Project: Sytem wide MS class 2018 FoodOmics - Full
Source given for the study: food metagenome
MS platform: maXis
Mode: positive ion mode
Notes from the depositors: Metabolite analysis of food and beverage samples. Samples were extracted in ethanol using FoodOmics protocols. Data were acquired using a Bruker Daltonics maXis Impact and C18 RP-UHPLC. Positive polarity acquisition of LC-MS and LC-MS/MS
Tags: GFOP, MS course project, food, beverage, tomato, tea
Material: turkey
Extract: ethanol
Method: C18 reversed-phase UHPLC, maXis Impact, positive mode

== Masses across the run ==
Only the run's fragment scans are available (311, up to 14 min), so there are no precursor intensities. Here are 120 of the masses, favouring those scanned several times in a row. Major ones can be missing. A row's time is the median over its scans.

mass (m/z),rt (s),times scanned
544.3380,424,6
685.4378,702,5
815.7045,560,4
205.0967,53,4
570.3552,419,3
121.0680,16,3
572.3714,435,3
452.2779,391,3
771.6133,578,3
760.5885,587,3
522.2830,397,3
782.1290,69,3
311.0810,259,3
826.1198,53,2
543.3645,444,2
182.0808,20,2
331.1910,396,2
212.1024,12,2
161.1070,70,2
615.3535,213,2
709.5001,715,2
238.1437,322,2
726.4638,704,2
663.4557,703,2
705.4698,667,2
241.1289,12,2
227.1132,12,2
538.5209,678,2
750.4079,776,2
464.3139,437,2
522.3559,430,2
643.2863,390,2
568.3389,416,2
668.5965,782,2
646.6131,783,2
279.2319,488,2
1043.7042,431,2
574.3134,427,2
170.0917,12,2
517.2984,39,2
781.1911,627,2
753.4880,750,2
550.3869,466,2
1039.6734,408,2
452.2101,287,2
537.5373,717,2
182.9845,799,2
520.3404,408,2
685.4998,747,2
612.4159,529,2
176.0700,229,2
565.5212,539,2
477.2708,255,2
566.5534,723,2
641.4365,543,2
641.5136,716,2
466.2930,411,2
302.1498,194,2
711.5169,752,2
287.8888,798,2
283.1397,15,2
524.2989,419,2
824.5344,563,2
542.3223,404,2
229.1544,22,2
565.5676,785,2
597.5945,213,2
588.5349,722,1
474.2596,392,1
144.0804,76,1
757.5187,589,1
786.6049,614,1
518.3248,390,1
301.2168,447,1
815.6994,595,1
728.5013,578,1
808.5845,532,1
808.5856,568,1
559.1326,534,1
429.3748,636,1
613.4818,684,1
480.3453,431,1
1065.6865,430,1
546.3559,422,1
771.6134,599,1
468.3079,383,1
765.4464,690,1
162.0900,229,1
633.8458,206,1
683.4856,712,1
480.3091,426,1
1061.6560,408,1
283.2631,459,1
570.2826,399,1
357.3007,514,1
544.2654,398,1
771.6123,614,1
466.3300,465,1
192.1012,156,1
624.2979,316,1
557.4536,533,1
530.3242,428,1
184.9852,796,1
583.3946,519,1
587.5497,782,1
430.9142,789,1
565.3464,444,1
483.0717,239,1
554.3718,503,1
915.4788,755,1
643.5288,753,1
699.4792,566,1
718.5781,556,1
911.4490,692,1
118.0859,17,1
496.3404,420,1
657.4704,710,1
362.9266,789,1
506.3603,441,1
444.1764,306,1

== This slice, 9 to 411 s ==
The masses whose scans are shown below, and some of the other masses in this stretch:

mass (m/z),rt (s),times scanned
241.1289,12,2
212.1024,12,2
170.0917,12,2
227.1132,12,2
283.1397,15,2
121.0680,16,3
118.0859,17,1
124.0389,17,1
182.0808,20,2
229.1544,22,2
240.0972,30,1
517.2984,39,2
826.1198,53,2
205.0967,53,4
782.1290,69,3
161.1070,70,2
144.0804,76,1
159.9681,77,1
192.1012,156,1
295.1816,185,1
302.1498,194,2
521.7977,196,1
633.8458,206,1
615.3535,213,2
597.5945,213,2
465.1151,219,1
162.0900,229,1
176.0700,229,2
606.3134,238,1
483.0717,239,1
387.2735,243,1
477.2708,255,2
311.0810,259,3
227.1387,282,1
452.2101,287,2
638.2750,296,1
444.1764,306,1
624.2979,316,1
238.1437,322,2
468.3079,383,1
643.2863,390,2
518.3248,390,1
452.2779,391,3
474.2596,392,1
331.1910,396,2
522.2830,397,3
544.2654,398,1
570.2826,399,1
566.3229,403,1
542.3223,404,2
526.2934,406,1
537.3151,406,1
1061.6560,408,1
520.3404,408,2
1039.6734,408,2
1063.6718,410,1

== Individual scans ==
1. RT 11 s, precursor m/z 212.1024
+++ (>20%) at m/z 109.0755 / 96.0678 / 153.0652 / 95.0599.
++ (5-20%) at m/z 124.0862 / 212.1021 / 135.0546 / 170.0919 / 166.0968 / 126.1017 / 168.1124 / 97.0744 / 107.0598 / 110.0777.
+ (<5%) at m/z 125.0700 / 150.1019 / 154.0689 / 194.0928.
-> Likely N-Acetyl-3-methylhistidine, CC(=O)NC(Cc1cncn1C)C(=O)O (C9H13N3O3, [M+H]+). (p = 0.78).
Structure candidates for C9H13N3O3 [M+H]+, most likely first:
- N-Acetyl-3-methylhistidine, CC(=O)NC(Cc1cncn1C)C(=O)O (78%)
- N-Acetyl-1-methyl-histidine, CC(=O)NC(Cc1cn(C)cn1)C(=O)O (3%)
- something else (19%)
Assigned peaks:
- 95.0599 C5H7N2+
- 107.0598 C6H7N2+
- 109.0755 C6H9N2+
- 124.0862 C6H10N3+
- 125.0700 C6H9N2O+
- 126.1017 C6H12N3+
- 135.0546 C7H7N2O+
- 153.0652 C7H9N2O2+
- 166.0968 C8H12N3O+
- 168.1124 C8H14N3O+
- 170.0919 C7H12N3O2+
- 212.1021 precursor

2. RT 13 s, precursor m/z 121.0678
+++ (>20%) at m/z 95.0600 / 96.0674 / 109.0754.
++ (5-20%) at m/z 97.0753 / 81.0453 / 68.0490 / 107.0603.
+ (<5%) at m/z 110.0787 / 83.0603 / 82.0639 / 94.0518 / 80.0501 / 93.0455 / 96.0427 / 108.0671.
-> Unassigned.

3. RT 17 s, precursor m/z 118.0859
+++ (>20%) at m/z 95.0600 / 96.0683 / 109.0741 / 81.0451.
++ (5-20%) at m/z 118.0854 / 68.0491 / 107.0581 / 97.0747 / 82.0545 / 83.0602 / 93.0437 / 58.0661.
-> Not annotated.

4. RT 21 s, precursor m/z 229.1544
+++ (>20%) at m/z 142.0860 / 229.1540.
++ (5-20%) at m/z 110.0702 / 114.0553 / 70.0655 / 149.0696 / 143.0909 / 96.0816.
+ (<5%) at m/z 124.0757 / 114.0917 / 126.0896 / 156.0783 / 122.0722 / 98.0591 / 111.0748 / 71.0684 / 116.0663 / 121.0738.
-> [M]+ of C11H21N2O3; best candidate, uncertain: Tmap, CC(C(=O)N1CCCC1C(=O)[O-])[N+](C)(C)C. (p = 0.67).
Structure candidates, most likely first:
- Tmap, CC(C(=O)N1CCCC1C(=O)[O-])[N+](C)(C)C as [M]+ (67%)
- C[N+](C)(C)CCC(=O)N1CCCC1C(=O)O as [M]+ (in silico) (3%)
- something else (30%)
Assigned peaks:
- 70.0655 C4H8N+
- 114.0553 C5H8NO2+
- 124.0757 C7H10NO+
- 142.0860 C7H12NO2+
- 149.0696 C8H9N2O+
- 229.1540 precursor

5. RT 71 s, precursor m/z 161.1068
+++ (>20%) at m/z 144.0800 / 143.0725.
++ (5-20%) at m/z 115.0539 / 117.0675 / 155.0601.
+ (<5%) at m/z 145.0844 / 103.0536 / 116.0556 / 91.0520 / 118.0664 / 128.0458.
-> Likely Tryptamine, NCCc1c[nH]c2ccccc12 (C10H12N2, [M+H]+). (p = 0.83). Likely class: Indoles and derivatives.
Structure candidates for C10H12N2 [M+H]+, most likely first:
- Tryptamine, NCCc1c[nH]c2ccccc12 (83%)
- something else (17%)
Assigned peaks:
- 103.0536 C8H7+
- 115.0539 C9H7+
- 143.0725 C10H9N+•
- 144.0800 C10H10N+

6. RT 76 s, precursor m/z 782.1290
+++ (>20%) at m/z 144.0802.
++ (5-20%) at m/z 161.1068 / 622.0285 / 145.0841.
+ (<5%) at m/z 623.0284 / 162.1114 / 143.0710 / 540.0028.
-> Small ions: 161.1068 C10H13N2+, 144.0802 C10H10N+.

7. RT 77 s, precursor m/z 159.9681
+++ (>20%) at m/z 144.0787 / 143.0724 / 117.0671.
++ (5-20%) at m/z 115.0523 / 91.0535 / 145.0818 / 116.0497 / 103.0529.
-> Unassigned.

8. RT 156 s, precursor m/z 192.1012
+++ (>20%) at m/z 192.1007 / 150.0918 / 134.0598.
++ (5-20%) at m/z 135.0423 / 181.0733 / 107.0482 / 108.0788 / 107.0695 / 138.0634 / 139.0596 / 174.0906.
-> Composition C11H14NO2+; not identified further. This scan alone may not settle the call. (p = 0.92).
Assigned peaks:
- 107.0482 C7H7O+
- 134.0598 C8H8NO+
- 150.0918 C9H12NO+
- 174.0906 C11H12NO+
- 192.1007 precursor

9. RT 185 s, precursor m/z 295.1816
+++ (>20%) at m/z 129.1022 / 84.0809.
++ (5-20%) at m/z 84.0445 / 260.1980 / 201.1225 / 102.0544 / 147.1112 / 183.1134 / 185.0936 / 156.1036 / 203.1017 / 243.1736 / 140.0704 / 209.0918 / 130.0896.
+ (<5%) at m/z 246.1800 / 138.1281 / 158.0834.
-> Ranked ion formulas (unconfirmed): C19H23N2O+, score 0.56. The first would be C19H22N2O as [M+H]+. Assuming C19H23N2O+: fragment formulas: 138.1281 C9H16N+, 129.1022 C6H13N2O+, 84.0809 C5H10N+, 84.0445 C4H6NO+.

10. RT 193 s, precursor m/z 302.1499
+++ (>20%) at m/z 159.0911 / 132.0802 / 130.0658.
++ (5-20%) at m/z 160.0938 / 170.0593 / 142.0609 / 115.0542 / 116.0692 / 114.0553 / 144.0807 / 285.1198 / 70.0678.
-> Likely trp-pro, NC(Cc1c[nH]c2ccccc12)C(=O)N1CCCC1C(=O)O or a close isomer (C16H19N3O3, [M+H]+). (p = 0.85). Likely class: Carboxylic acids and derivatives.
Assigned peaks:
- 114.0553 C5H8NO2+
- 115.0542 C9H7+
- 132.0802 C9H10N+
- 142.0609 C5H8N3O2+
- 144.0807 C10H10N+
- 159.0911 C10H11N2+
- 170.0593 C11H8NO+

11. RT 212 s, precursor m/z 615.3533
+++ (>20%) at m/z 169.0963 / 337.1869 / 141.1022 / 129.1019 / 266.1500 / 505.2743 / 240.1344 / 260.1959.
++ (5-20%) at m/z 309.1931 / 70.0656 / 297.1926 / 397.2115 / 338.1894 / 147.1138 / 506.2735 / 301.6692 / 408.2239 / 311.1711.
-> Small ions: 141.1022 C7H13N2O+, 70.0656 C4H8N+.

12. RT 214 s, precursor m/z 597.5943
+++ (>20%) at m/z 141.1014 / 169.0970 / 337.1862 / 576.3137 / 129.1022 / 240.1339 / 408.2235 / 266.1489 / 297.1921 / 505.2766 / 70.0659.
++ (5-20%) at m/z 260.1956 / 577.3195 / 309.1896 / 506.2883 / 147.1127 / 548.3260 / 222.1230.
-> Small ions: 129.1022 C6H13N2O+, 70.0659 C4H8N+.

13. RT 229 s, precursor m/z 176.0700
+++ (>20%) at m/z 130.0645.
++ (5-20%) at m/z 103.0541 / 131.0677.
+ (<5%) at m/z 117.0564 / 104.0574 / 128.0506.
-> [M+H]+ of C10H9NO2; best candidate, uncertain: Indole-3-acetic acid, O=C(O)Cc1c[nH]c2ccccc12. (p = 0.58). Likely class: Indoles and derivatives.
Structure candidates for C10H9NO2 [M+H]+, most likely first:
- Indole-3-acetic acid, O=C(O)Cc1c[nH]c2ccccc12 (58%)
- something else (42%)
Assigned peaks:
- 103.0541 C8H7+
- 130.0645 C9H8N+

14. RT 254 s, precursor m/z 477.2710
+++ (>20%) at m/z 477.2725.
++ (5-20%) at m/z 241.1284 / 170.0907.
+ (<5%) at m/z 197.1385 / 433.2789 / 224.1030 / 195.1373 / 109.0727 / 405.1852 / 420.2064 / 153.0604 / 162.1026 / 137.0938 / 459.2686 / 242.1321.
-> Likely formula C24H36N4O6 ([M+H]+, ion C24H37N4O6+). (p = 0.71).
Assigned peaks:
- 137.0938 C7H11N3+•
- 162.1026 C9H12N3+
- 195.1373 C12H19O2+
- 197.1385 C9H17N4O+
- 224.1030 C10H14N3O3+
- 241.1284 C10H17N4O3+
- 433.2789 C23H37N4O4+
- 477.2725 precursor

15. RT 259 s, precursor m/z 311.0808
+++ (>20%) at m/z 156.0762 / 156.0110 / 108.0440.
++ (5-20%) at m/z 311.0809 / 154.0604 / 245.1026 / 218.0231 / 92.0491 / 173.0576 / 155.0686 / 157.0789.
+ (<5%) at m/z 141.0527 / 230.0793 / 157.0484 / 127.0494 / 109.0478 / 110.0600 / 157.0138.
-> Likely Sulfadimethoxine, COc1cc(NS(=O)(=O)c2ccc(N)cc2)nc(OC)n1 (C12H14N4O4S, [M+H]+). (p = 0.79). Likely class: Benzene and substituted derivatives.
Structure candidates for C12H14N4O4S [M+H]+, most likely first:
- Sulfadimethoxine, COc1cc(NS(=O)(=O)c2ccc(N)cc2)nc(OC)n1 (79%)
- sulphamoprine, COc1cc(OC)nc(NS(=O)(=O)c2ccc(N)cc2)n1 (9%)
- Sulfadoxine, COc1ncnc(NS(=O)(=O)c2ccc(N)cc2)c1OC (5%)
- something else (7%)
Assigned peaks:
- 92.0491 C6H6N+
- 108.0440 C6H6NO+
- 154.0604 C6H8N3O2+
- 156.0110 C6H6NO2S+
- 156.0762 C6H10N3O2+
- 218.0231 C6H8N3O4S+
- 245.1026 C12H13N4O2+
- 311.0809 precursor

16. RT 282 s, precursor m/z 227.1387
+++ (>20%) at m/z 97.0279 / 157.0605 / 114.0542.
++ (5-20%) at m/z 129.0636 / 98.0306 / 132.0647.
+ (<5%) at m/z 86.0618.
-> [M+H]+ of C11H18N2O3; best candidate, uncertain: pentobarbital, CCCC(C)C1(CC)C(=O)NC(=O)NC1=O. (p = 0.58). Likely class: Azolidines.
Structure candidates for C11H18N2O3 [M+H]+, most likely first:
- pentobarbital, CCCC(C)C1(CC)C(=O)NC(=O)NC1=O (58%)
- 5-ethyl-5-pentan-3-yl-1,3-diazinane-2,4,6-trione, CCC(CC)C1(CC)C(=O)NC(=O)NC1=O (6%)
- Amobarbital, CCC1(CCC(C)C)C(=O)N=C(O)NC1=O (6%)
- 5-ethyl-1-pentan-2-yl-1,3-diazinane-2,4,6-trione, CCCC(C)N1C(=O)NC(=O)C(CC)C1=O (5%)
- something else (25%)
Assigned peaks:
- 97.0279 C5H5O2+
- 114.0542 C5H8NO2+
- 132.0647 C5H10NO3+
- 157.0605 C6H9N2O3+

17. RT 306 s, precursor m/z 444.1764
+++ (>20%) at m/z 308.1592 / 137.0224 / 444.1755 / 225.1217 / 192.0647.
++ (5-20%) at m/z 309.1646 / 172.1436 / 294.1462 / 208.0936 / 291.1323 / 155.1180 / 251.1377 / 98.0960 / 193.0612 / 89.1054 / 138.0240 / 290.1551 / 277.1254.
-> Likely Photobactin, CC1OC(c2cccc(O)c2O)=NC1C(=O)NCCCCNC(=O)c1cccc(O)c1O (C22H25N3O7, [M+H]+). (p = 0.75). Likely class: Benzene and substituted derivatives.
Structure candidates for C22H25N3O7 [M+H]+, most likely first:
- Photobactin, CC1OC(c2cccc(O)c2O)=NC1C(=O)NCCCCNC(=O)c1cccc(O)c1O (75%)
- something else (25%)
Assigned peaks:
- 98.0960 C6H12N+
- 137.0224 C7H5O3+
- 155.1180 C8H15N2O+
- 172.1436 C8H18N3O+
- 192.0647 C10H10NO3+
- 193.0612 C9H9N2O3+
- 225.1217 C11H17N2O3+
- 251.1377 C13H19N2O3+
- 291.1323 C15H19N2O4+
- 294.1462 C16H22O5+•
- 308.1592 C15H22N3O4+
- 444.1755 precursor

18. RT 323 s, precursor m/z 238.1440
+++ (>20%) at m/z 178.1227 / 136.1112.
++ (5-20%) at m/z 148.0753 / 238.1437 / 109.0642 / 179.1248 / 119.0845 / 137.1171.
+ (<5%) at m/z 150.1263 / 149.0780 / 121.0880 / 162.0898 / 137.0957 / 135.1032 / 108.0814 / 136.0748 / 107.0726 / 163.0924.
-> Likely formula C13H19NO3 ([M+H]+, ion C13H20NO3+). (p = 0.85).
Assigned peaks:
- 109.0642 C7H9O+
- 119.0845 C9H11+
- 136.1112 C9H14N+
- 148.0753 C9H10NO+
- 178.1227 C11H16NO+
- 238.1437 precursor

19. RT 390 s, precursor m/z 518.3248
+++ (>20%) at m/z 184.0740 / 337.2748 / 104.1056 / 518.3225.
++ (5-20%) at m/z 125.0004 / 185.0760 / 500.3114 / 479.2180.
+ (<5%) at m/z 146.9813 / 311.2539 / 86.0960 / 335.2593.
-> Composition C26H49NO7P+; not identified further. This scan alone may not settle the call.

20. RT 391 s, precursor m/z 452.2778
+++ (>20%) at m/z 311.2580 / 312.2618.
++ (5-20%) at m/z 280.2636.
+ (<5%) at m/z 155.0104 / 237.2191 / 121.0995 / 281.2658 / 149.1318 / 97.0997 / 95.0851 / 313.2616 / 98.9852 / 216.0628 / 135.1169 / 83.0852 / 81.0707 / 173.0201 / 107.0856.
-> Lipid: LPE 16:1 (C21H42NO7P, [M+H]+).
Assigned peaks:
- 155.0104 C3H8O5P+
- 280.2636 C18H34NO+
- 311.2580 C19H35O3+

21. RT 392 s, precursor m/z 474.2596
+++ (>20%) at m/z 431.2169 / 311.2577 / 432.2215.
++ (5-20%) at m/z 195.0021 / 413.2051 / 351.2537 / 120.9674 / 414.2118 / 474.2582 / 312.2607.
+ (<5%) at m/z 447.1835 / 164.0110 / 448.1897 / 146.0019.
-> Elutes with scan 20, and together they fit one molecule, C21H42NO7P, as [M+H]+ there and [M+Na]+ here. A weak lead: LPE 16:1, C21H42NO7P, [M+Na]+. (p = 0.52).
Assigned peaks:
- 120.9674 C2H2O4P+
- 195.0021 C3H9NaO6P+
- 311.2577 C19H35O3+
- 413.2051 C19H35NaO6P+
- 431.2169 C19H37NaO7P+
- 474.2582 precursor

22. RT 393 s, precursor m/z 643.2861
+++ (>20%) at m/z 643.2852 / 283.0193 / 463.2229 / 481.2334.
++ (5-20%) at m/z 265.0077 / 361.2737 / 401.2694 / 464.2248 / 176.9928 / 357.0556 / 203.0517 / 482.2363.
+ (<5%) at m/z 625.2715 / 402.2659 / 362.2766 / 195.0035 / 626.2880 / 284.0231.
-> A weak lead: LPI 20:4, C29H49O12P, [M+Na]+. (p = 0.57).
Assigned peaks:
- 176.9928 C3H7NaO5P+
- 203.0517 C6H12NaO6+
- 265.0077 C6H11NaO8P+
- 361.2737 C23H37O3+
- 401.2694 C25H37O4+
- 463.2229 C23H37NaO6P+
- 625.2715 C29H47NaO11P+
- 643.2852 precursor

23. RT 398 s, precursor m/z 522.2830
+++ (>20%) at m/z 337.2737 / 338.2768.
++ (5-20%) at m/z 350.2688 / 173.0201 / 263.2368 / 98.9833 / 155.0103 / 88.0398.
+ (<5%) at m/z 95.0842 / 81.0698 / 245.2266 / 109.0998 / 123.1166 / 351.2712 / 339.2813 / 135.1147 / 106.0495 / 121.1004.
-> Probably LPS 18:2, C24H44NO9P, as [M+H]+. (p = 0.72).
Assigned peaks:
- 88.0398 C3H6NO2+
- 98.9833 H4O4P+
- 155.0103 C3H8O5P+
- 173.0201 C3H10O6P+
- 263.2368 C18H31O+
- 337.2737 C21H37O3+
- 350.2688 C21H36NO3+

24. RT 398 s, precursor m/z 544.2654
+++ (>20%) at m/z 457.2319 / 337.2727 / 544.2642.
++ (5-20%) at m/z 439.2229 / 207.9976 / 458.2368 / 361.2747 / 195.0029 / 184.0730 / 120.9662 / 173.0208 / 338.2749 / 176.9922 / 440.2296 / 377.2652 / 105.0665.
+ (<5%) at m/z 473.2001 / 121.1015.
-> Appears at about the same time as scan 23, and together they fit one molecule, C24H44NO9P, as [M+H]+ there and [M+Na]+ here. A weak lead: LPS 18:2, C24H44NO9P, [M+Na]+. (p = 0.64).
Assigned peaks:
- 121.1015 C9H13+
- 176.9922 C3H7NaO5P+
- 195.0029 C3H9NaO6P+
- 207.9976 C3H8NNaO6P+
- 337.2727 C21H37O3+
- 361.2747 C23H37O3+
- 377.2652 C21H38NaO4+
- 544.2642 precursor

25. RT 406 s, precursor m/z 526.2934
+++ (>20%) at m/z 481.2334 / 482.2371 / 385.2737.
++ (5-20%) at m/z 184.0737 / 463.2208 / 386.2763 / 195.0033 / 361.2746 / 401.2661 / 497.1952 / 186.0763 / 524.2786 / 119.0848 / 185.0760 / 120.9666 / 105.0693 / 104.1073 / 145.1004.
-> Composition C27H45NO7P+; not identified further. (p = 0.94). Likely class: Glycerophospholipids. This scan alone may not settle the call.
Assigned peaks:
- 104.1073 C5H14NO+
- 105.0693 C8H9+
- 119.0848 C9H11+
- 145.1004 C11H13+
- 184.0737 C5H15NO4P+
- 186.0763 C8H12NO4+
- 361.2746 C23H37O3+
- 385.2737 C25H37O3+
- 463.2208 C25H36O6P+
- 481.2334 C25H38O7P+

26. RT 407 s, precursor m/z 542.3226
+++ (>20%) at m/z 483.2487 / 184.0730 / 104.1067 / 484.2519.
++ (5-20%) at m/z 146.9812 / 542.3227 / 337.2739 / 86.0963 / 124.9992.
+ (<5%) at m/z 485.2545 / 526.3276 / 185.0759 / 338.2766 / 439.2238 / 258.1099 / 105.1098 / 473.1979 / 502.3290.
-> Probably LPC 18:2, C26H50NO7P, as [M+Na]+. (p = 0.81).
Assigned peaks:
- 86.0963 C5H12N+
- 104.1067 C5H14NO+
- 146.9812 C2H5NaO4P+
- 337.2739 C21H37O3+
- 483.2487 C23H41NaO7P+
- 542.3227 precursor

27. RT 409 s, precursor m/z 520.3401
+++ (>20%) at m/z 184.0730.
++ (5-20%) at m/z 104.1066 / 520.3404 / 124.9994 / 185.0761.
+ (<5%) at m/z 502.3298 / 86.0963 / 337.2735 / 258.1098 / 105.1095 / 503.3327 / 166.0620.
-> Elutes with scan 26, and the two masses fit one molecule, C26H50NO7P, as [M+Na]+ there and [M+H]+ here. lysophosphatidylcholine; LPC 18:2; C26H50NO7P; [M+H]+. The chain is known only by its carbons and double bonds.
Assigned peaks:
- 86.0963 C5H12N+
- 104.1066 C5H14NO+
- 124.9994 C2H6O4P+
- 184.0730 C5H15NO4P+
- 502.3298 C26H49NO6P+
- 520.3404 precursor

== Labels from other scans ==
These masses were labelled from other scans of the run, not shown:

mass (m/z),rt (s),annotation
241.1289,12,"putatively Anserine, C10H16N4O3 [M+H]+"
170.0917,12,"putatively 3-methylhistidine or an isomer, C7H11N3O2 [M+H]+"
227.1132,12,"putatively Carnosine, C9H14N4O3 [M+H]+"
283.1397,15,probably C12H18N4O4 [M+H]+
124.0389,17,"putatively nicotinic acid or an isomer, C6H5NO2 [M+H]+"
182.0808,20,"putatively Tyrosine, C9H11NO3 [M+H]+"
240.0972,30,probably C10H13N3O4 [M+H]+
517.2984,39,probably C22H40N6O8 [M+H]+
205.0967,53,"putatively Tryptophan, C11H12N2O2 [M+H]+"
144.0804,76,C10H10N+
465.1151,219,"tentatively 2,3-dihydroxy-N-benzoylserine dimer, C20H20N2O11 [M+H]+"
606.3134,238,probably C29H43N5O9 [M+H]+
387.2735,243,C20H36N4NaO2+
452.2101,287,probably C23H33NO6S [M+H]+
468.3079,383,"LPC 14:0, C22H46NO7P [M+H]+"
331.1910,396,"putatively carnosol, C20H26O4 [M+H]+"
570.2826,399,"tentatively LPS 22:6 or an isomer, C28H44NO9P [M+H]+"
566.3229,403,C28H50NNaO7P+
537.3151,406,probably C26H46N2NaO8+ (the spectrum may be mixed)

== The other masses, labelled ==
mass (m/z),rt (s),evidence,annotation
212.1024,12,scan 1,"likely N-Acetyl-3-methylhistidine, C9H13N3O3 [M+H]+"
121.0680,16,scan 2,unlabelled
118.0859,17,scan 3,unlabelled
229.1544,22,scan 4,"tentatively Tmap, C11H21N2O3 [M]+"
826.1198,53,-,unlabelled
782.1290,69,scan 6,unlabelled
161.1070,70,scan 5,"likely Tryptamine, C10H12N2 [M+H]+"
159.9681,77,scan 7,unlabelled
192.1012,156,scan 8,probably C11H14NO2+
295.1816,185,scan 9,unlabelled
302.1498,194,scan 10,"likely trp-pro or an isomer, C16H19N3O3 [M+H]+"
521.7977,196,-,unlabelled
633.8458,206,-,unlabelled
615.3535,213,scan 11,unlabelled
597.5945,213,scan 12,unlabelled
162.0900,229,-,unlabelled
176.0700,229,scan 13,"tentatively Indole-3-acetic acid, C10H9NO2 [M+H]+"
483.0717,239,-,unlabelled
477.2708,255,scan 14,probably C24H36N4O6 [M+H]+
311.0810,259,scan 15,"likely Sulfadimethoxine, C12H14N4O4S [M+H]+, often an added standard"
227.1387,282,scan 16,"tentatively pentobarbital, C11H18N2O3 [M+H]+"
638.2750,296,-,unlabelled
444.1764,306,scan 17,"likely Photobactin, C22H25N3O7 [M+H]+"
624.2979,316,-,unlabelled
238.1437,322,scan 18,probably C13H19NO3 [M+H]+
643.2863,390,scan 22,"tentatively LPI 20:4, C29H49O12P [M+Na]+"
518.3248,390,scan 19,probably C26H49NO7P+
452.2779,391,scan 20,"LPE 16:1, C21H42NO7P [M+H]+"
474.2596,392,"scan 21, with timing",probably [M+Na]+ of the molecule that gives 452.2779 (LPE 16:1)
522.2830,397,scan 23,"likely LPS 18:2, C24H44NO9P [M+H]+"
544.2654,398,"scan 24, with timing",probably [M+Na]+ of the molecule that gives 522.2830 (likely LPS 18:2)
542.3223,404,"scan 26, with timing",probably [M+Na]+ of the molecule that gives 520.3404 (LPC 18:2)
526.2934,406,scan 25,probably C27H45NO7P+
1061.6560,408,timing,probably [2M+Na]+ of the molecule that gives 520.3404 (LPC 18:2)
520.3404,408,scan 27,"LPC 18:2, C26H50NO7P [M+H]+"
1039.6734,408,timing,probably [2M+H]+ of the molecule that gives 520.3404 (LPC 18:2)
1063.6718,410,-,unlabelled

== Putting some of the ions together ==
- At 391 s, 2 masses probably come from one molecule, LPE 16:1 (C21H42NO7P): 452.2779 [M+H]+ and 474.2596 [M+Na]+.
- At 397 s, 2 masses probably come from one molecule, likely LPS 18:2 (C24H44NO9P): 522.2830 [M+H]+ and 544.2654 [M+Na]+.
- At 408 s, 4 masses probably come from one molecule, LPC 18:2 (C26H50NO7P): 520.3404 [M+H]+, 542.3223 [M+Na]+, 1039.6734 [2M+H]+ and 1061.6560 [2M+Na]+.